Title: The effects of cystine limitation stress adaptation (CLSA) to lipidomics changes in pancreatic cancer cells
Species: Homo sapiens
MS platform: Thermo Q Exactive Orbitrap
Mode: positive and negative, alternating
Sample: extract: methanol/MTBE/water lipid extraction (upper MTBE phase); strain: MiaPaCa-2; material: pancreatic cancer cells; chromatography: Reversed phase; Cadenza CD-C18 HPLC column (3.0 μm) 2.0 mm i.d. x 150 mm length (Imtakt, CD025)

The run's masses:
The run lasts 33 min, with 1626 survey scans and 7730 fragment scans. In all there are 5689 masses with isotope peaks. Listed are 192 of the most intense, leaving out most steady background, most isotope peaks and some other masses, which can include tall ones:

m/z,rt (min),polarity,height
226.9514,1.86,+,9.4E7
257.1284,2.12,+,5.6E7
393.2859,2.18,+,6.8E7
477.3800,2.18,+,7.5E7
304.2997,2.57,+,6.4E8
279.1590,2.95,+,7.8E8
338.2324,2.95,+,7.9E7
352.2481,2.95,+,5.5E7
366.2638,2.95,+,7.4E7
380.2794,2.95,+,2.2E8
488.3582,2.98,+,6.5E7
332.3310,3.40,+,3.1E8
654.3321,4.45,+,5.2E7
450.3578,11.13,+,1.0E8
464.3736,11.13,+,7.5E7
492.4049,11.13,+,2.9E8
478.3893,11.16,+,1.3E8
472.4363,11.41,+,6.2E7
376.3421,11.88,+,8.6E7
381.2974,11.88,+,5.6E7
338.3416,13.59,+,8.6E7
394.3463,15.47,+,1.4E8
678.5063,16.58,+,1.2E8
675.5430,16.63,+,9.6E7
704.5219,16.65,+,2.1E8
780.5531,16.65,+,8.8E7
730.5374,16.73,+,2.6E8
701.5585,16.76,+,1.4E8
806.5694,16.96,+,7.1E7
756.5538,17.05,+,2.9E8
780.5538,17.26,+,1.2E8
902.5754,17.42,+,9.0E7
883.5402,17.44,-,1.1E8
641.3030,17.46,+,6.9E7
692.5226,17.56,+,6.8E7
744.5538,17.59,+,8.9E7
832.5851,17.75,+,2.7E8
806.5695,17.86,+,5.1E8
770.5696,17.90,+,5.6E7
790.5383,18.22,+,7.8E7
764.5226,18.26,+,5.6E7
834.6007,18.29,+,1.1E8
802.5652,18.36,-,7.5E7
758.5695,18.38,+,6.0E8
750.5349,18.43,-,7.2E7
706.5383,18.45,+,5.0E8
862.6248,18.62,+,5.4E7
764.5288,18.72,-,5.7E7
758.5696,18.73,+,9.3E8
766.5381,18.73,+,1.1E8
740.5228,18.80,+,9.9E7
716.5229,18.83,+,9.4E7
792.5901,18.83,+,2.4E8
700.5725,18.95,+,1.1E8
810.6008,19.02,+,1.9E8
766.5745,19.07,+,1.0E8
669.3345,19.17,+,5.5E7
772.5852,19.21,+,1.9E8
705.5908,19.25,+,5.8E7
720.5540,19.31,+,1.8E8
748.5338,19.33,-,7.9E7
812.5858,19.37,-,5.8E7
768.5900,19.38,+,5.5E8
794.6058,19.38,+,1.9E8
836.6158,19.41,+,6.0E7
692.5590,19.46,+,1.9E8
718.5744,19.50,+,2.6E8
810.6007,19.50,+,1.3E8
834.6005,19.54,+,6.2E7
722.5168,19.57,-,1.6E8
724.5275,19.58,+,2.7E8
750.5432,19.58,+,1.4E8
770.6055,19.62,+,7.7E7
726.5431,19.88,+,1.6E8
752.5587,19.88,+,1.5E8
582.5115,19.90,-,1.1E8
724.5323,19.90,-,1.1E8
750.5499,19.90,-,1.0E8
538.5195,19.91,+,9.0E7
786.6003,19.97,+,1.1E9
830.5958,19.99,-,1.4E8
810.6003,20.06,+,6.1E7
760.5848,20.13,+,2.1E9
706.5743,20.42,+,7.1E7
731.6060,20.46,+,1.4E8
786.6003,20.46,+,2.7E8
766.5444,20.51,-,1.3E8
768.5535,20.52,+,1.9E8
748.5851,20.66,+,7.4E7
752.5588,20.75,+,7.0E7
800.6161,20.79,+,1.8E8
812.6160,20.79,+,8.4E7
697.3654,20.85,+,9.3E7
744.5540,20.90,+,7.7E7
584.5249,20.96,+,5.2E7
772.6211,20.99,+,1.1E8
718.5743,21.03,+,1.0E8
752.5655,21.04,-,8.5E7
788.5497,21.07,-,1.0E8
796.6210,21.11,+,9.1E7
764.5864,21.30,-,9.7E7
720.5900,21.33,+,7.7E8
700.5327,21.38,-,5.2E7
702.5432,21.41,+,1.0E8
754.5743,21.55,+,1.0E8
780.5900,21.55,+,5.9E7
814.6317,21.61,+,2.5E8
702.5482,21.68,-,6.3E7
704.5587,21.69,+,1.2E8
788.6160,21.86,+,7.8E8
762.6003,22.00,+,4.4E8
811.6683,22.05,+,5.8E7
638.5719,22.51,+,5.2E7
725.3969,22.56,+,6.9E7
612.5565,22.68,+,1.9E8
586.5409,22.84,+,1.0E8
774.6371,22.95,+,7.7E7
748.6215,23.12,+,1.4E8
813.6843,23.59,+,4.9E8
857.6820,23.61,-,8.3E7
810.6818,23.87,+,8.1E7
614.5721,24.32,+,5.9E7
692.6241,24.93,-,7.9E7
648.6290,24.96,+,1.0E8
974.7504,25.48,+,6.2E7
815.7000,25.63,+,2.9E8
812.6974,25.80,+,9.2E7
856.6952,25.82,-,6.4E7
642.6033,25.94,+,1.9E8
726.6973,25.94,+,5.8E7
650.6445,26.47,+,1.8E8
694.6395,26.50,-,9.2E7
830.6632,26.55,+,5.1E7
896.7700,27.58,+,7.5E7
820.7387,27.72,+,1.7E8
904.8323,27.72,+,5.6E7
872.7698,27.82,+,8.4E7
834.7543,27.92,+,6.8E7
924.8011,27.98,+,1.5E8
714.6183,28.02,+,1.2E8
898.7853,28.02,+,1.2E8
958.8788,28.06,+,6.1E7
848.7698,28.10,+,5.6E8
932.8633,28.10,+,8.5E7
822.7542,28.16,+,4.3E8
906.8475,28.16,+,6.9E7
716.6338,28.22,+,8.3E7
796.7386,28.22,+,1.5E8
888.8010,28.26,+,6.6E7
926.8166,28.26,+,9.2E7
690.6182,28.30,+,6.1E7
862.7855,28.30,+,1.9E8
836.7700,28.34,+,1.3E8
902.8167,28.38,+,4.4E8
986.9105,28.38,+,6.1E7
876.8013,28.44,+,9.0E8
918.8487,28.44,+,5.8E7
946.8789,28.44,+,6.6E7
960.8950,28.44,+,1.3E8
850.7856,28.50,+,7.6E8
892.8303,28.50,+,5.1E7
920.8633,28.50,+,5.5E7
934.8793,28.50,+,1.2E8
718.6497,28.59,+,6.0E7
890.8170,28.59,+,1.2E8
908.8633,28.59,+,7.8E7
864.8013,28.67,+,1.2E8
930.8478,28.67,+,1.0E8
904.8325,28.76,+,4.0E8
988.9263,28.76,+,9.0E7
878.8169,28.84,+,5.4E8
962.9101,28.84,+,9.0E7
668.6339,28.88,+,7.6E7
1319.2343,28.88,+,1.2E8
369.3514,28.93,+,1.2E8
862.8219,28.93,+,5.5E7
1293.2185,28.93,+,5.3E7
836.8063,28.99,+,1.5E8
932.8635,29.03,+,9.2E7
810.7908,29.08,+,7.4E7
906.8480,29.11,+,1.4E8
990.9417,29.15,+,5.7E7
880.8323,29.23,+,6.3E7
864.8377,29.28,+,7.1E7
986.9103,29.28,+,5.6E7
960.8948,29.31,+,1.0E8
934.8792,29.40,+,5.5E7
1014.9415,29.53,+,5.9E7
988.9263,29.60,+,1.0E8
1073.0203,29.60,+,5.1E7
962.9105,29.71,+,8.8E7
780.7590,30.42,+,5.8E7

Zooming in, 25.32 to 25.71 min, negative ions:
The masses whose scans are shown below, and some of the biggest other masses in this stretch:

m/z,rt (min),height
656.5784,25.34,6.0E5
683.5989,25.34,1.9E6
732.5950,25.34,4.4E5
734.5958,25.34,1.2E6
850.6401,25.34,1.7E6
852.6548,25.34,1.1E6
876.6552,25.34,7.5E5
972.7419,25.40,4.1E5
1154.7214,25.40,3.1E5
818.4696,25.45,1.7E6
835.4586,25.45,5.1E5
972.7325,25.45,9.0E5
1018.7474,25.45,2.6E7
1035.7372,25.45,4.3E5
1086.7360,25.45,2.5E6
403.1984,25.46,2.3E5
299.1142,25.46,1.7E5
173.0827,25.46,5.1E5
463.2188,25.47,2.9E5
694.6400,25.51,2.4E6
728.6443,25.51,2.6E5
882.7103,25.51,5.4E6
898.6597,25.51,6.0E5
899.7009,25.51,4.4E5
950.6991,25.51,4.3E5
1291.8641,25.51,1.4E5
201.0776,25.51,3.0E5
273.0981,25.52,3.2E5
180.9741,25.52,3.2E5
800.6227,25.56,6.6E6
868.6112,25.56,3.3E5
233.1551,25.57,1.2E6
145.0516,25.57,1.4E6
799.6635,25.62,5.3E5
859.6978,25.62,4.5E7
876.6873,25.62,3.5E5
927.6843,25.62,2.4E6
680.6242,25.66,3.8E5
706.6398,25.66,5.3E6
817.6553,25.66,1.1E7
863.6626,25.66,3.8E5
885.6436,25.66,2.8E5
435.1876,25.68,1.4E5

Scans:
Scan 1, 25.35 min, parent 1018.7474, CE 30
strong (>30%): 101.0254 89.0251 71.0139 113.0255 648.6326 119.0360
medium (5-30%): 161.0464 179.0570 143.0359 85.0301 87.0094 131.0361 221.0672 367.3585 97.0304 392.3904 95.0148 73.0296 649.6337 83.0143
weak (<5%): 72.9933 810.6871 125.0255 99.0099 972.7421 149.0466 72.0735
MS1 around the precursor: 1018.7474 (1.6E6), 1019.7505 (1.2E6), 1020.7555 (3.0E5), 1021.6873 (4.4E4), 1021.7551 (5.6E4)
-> C55H104NO15-; most likely C54H103NO13 as [M+HCOO]-. No structure assigned. Likely class: Sphingolipids.
Assigned peaks:
  m/z 71.0139 C3H3O2-
  m/z 72.9933 C2HO3-
  m/z 73.0296 C3H5O2-
  m/z 83.0143 C4H3O2-
  m/z 85.0301 C4H5O2-
  m/z 87.0094 C3H3O3-
  m/z 89.0251 C3H5O3-
  m/z 95.0148 C5H3O2-
  m/z 97.0304 C5H5O2-
  m/z 101.0254 C4H5O3-
  m/z 119.0360 C4H7O4-
  m/z 125.0255 C6H5O3-
  m/z 131.0361 C5H7O4-
  m/z 143.0359 C6H7O4-
  m/z 161.0464 C6H9O5-
  m/z 179.0570 C6H11O6-
  m/z 221.0672 C8H13O7-
  m/z 367.3585 C24H47O2-
  m/z 392.3904 C26H50NO-
  m/z 648.6326 C42H82NO3-
  m/z 810.6871 C48H92NO8-

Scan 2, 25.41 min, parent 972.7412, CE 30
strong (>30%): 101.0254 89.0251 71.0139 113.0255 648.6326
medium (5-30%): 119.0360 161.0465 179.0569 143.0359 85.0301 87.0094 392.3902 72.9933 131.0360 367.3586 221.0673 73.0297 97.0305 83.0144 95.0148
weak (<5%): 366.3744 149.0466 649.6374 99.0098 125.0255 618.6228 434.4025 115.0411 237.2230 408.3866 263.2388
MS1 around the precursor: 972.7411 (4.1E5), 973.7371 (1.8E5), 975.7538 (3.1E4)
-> Elutes with scan 1, and together they fit one molecule, C54H103NO13, as [M+HCOO]- there and [M-H]- here. That would make the ion C54H102NO13-.
Assigned peaks:
  m/z 71.0139 C3H3O2-
  m/z 72.9933 C2HO3-
  m/z 73.0297 C3H5O2-
  m/z 83.0144 C4H3O2-
  m/z 85.0301 C4H5O2-
  m/z 87.0094 C3H3O3-
  m/z 89.0251 C3H5O3-
  m/z 95.0148 C5H3O2-
  m/z 97.0305 C5H5O2-
  m/z 101.0254 C4H5O3-
  m/z 119.0360 C4H7O4-
  m/z 131.0360 C5H7O4-
  m/z 143.0359 C6H7O4-
  m/z 149.0466 C5H9O5-
  m/z 161.0465 C6H9O5-
  m/z 179.0569 C6H11O6-
  m/z 221.0673 C8H13O7-
  m/z 366.3744 C24H48NO-
  m/z 367.3586 C24H47O2-
  m/z 392.3902 C26H50NO-
  m/z 648.6326 C42H82NO3-

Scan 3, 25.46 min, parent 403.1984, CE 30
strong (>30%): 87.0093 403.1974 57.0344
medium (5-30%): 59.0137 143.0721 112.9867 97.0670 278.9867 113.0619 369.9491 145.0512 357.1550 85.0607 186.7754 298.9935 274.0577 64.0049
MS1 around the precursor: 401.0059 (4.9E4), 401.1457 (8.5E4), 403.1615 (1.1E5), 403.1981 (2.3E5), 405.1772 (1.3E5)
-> Tentative composition C19H31O9-. Another ion of the same compound would help confirm this.
Assigned peaks:
  m/z 57.0344 C3H5O-
  m/z 59.0137 C2H3O2-
  m/z 87.0093 C3H3O3-
  m/z 143.0721 C7H11O3-
  m/z 145.0512 C6H9O4-
  m/z 357.1550 C17H25O8- (C2H6O lost)
  m/z 403.1974 precursor

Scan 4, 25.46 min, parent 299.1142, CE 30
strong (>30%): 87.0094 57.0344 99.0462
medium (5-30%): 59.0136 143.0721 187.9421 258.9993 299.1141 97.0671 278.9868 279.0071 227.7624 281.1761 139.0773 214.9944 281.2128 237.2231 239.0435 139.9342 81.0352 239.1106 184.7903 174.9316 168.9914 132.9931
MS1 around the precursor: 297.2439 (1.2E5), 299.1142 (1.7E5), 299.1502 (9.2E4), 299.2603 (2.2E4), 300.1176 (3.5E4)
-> Tentative composition C14H19O7-.
Assigned peaks:
  m/z 57.0344 C3H5O-
  m/z 59.0136 C2H3O2-
  m/z 81.0352 C5H5O-
  m/z 87.0094 C3H3O3-
  m/z 99.0462 C5H7O2-
  m/z 139.0773 C8H11O2-
  m/z 143.0721 C7H11O3-
  m/z 299.1141 precursor

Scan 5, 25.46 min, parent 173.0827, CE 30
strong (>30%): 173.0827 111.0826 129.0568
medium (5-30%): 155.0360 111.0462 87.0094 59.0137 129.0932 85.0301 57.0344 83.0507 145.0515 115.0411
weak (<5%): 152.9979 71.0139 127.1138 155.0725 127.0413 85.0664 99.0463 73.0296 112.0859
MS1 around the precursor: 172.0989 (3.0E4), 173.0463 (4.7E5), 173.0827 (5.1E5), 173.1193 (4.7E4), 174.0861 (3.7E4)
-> C8H13O4-; most likely C8H14O4 as [M-H]-. No structure assigned.
Assigned peaks:
  m/z 57.0344 C3H5O-
  m/z 59.0137 C2H3O2-
  m/z 71.0139 C3H3O2-
  m/z 83.0507 C5H7O- (C3H6O3 lost)
  m/z 85.0301 C4H5O2- (C4H8O2 lost)
  m/z 87.0094 C3H3O3- (C5H10O lost)
  m/z 111.0462 C6H7O2- (C2H6O2 lost)
  m/z 111.0826 C7H11O- (CH2O3 lost)
  m/z 115.0411 C5H7O3- (C3H6O lost)
  m/z 129.0568 C6H9O3- (C2H4O lost)
  m/z 129.0932 C7H13O2- (CO2 lost)
  m/z 145.0515 C6H9O4- (C2H4 lost)
  m/z 173.0827 precursor

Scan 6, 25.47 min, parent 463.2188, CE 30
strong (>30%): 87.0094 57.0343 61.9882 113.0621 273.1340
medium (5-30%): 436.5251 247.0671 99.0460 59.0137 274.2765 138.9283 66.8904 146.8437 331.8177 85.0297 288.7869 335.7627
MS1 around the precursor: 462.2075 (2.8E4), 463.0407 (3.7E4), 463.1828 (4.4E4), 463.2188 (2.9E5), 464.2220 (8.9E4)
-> Tentative composition C21H35O11-.
Assigned peaks:
  m/z 57.0343 C3H5O-
  m/z 59.0137 C2H3O2-
  m/z 85.0297 C4H5O2-
  m/z 87.0094 C3H3O3-
  m/z 99.0460 C5H7O2-
  m/z 247.0671 C6H15O10-
  m/z 273.1340 C13H21O6-

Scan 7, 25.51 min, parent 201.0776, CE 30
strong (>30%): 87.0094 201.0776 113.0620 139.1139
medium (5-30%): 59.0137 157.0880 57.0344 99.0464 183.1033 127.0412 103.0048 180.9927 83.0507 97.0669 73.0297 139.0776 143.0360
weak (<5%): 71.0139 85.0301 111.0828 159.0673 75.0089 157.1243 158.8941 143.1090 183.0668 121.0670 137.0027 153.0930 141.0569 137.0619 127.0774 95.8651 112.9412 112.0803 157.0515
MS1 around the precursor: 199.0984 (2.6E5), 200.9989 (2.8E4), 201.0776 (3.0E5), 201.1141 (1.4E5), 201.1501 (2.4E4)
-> Tentative composition C9H13O5-.
Assigned peaks:
  m/z 57.0344 C3H5O-
  m/z 59.0137 C2H3O2-
  m/z 71.0139 C3H3O2-
  m/z 73.0297 C3H5O2-
  m/z 83.0507 C5H7O-
  m/z 85.0301 C4H5O2-
  m/z 87.0094 C3H3O3-
  m/z 97.0669 C6H9O-
  m/z 139.0776 C8H11O2- (CH2O3 lost)
  m/z 143.0360 C6H7O4- (C3H6O lost)
  m/z 157.0880 C8H13O3- (CO2 lost)
  m/z 201.0776 precursor

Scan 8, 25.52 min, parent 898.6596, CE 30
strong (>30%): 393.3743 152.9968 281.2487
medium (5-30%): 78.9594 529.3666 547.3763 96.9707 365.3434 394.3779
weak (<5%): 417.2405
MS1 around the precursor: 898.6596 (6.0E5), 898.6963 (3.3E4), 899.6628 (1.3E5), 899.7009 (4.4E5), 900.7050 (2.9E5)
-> Tentative composition C50H93NO10P-.
Assigned peaks:
  m/z 78.9594 O3P-
  m/z 152.9968 C3H6O5P-
  m/z 281.2487 C18H33O2-
  m/z 365.3434 C24H45O2-
  m/z 393.3743 C26H49O2-
  m/z 529.3666 C29H54O6P-
  m/z 547.3763 C29H56O7P-

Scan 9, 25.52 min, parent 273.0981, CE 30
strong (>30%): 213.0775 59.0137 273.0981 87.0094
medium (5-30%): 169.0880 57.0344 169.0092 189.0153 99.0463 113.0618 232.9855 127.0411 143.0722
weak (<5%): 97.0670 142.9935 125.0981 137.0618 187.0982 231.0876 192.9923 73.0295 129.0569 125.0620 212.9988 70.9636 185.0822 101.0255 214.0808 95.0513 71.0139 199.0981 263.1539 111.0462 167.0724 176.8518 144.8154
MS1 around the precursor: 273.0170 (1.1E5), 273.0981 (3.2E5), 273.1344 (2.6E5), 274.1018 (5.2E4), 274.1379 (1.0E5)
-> Composition C12H17O7-; not identified further.
Assigned peaks:
  m/z 57.0344 C3H5O-
  m/z 59.0137 C2H3O2-
  m/z 87.0094 C3H3O3-
  m/z 113.0618 C6H9O2-
  m/z 125.0981 C8H13O-
  m/z 127.0411 C6H7O3-
  m/z 137.0618 C8H9O2-
  m/z 143.0722 C7H11O3-
  m/z 169.0880 C9H13O3-
  m/z 187.0982 C9H15O4- (C3H2O3 lost)
  m/z 213.0775 C10H13O5- (C2H4O2 lost)
  m/z 231.0876 C10H15O6- (C2H2O lost)
  m/z 273.0981 precursor

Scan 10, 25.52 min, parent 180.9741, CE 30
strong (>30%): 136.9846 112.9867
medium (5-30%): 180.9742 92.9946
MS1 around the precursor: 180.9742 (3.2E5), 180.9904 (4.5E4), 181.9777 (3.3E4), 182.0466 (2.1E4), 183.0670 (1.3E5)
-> Reads as inorganic or metal-containing ion.

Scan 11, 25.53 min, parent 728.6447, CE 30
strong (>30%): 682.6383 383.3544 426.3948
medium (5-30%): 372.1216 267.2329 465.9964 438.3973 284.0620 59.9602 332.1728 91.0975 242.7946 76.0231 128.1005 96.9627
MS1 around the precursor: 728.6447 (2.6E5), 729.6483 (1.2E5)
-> Composition C43H86NO7-; not identified further. A better scan would help confirm this.

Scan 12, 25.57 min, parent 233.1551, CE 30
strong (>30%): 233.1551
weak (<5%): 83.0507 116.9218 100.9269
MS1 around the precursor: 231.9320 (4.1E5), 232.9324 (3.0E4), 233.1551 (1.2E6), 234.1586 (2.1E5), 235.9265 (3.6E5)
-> Composition C15H21O2-; not identified further.
Assigned peaks:
  m/z 83.0507 C5H7O-
  m/z 233.1551 precursor

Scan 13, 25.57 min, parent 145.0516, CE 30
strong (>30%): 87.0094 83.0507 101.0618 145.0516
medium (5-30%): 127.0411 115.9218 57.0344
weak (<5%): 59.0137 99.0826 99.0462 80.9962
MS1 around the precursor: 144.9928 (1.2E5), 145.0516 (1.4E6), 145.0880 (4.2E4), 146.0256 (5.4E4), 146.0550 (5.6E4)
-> Tentative composition C6H9O4-.
Assigned peaks:
  m/z 57.0344 C3H5O- (C3H4O3 lost)
  m/z 83.0507 C5H7O- (CH2O3 lost)
  m/z 87.0094 C3H3O3- (C3H6O lost)
  m/z 101.0618 C5H9O2- (CO2 lost)
  m/z 127.0411 C6H7O3- (H2O lost)
  m/z 145.0516 precursor

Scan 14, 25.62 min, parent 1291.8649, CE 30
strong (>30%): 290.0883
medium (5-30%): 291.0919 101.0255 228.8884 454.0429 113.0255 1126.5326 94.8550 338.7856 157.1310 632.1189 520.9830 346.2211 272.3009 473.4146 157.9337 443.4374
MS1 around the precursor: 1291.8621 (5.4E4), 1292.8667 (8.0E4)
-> [M-H]- of C67H124N2O21; a weak lead is GM3 d18:1/26:0, CCCCCCCCCCCCCC=CC(O)C(COC1OC(CO)C(OC2OC(CO)C(O)C(OC3(C(=O)O)CC(O)C(NC(C)=O)C(C(O)C(O)CO)O3)C2O)C(O)C1O)NC(=O)CCCCCCCCCCCCCCCCCCCCCCCCC or something close to it.
Candidates for C67H124N2O21 [M-H]-, with the chance of each:
  GM3 d18:1/26:0, CCCCCCCCCCCCCC=CC(O)C(COC1OC(CO)C(OC2OC(CO)C(O)C(OC3(C(=O)O)CC(O)C(NC(C)=O)C(C(O)C(O)CO)O3)C2O)C(O)C1O)NC(=O)CCCCCCCCCCCCCCCCCCCCCCCCC (19%)
  GM3 d20:1/24:0, CCCCCCCCCCCCCCCC=CC(O)C(COC1OC(CO)C(OC2OC(CO)C(O)C(OC3(C(=O)O)CC(O)C(NC(C)=O)C(C(O)C(O)CO)O3)C2O)C(O)C1O)NC(=O)CCCCCCCCCCCCCCCCCCCCCCC (17%)
  GM3 d18:0/26:1, CCCCCCCCC=CCCCCCCCCCCCCCCCC(=O)NC(COC1OC(CO)C(OC2OC(CO)C(O)C(OC3(C(=O)O)CC(O)C(NC(C)=O)C(C(O)C(O)CO)O3)C2O)C(O)C1O)C(O)CCCCCCCCCCCCCCC (16%)
  GM3 d20:0/24:1, CCCCCCCCC=CCCCCCCCCCCCCCC(=O)NC(COC1OC(CO)C(OC2OC(CO)C(O)C(OC3(C(=O)O)CC(O)C(NC(C)=O)C(C(O)C(O)CO)O3)C2O)C(O)C1O)C(O)CCCCCCCCCCCCCCCCC (8%)
  not listed (40%)
Assigned peaks:
  m/z 101.0255 C4H5O3-
  m/z 290.0883 C11H16NO8-
  m/z 443.4374 C30H55N2-
  m/z 454.0429 C21H12NO11-
  m/z 473.4146 C35H53-

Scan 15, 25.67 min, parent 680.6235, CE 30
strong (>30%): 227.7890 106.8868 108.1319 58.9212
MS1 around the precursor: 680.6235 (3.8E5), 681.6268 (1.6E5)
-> Reads as inorganic or metal-containing ion.

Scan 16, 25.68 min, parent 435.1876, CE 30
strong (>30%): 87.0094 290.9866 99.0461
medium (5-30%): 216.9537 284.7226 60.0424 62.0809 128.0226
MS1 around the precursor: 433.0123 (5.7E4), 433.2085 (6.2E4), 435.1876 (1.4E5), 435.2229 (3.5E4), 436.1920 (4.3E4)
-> Tentative composition C19H31O11-. Another ion of the same compound would help confirm this. Much of the strong signal is not assigned to this ion.

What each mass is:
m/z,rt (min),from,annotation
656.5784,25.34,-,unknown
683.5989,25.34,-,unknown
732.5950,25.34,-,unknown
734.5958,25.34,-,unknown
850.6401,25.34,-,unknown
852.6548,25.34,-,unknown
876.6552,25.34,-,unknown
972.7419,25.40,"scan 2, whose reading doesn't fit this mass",unknown
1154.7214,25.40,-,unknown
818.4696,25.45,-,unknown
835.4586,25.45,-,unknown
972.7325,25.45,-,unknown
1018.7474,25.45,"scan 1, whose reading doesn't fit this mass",unknown
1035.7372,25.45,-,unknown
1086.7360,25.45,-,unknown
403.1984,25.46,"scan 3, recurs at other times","tentatively C19H31O9- (perhaps background, or a peak's tail)"
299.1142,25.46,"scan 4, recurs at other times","tentatively C14H19O7- (perhaps background, or a peak's tail)"
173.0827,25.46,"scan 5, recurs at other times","probably C8H14O4 [M-H]- (perhaps background, or a peak's tail)"
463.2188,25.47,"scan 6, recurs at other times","tentatively C21H35O11- (perhaps background, or a peak's tail)"
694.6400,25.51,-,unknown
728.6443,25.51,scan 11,probably C43H86NO7-
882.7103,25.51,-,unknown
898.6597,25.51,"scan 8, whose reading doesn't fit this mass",unknown
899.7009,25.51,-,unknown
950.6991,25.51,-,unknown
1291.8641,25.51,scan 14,"tentatively GM3 d18:1/26:0 or an isomer, C67H124N2O21 [M-H]-"
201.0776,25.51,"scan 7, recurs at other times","tentatively C9H13O5- (perhaps background, or a peak's tail)"
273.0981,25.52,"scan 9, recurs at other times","C12H17O7- (perhaps background, or a peak's tail)"
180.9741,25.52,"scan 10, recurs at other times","probably an inorganic or metal-containing ion (perhaps background, or a peak's tail)"
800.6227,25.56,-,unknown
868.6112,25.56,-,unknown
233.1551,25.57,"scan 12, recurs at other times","C15H21O2- (perhaps background, or a peak's tail)"
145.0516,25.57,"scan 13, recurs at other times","tentatively C6H9O4- (perhaps background, or a peak's tail)"
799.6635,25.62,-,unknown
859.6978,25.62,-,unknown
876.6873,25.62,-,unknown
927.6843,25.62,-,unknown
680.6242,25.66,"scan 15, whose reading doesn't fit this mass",unknown
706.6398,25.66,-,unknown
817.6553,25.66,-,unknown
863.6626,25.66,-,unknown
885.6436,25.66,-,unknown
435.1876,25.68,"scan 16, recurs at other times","tentatively C19H31O11- (the spectrum may be mixed) (perhaps background, or a peak's tail)"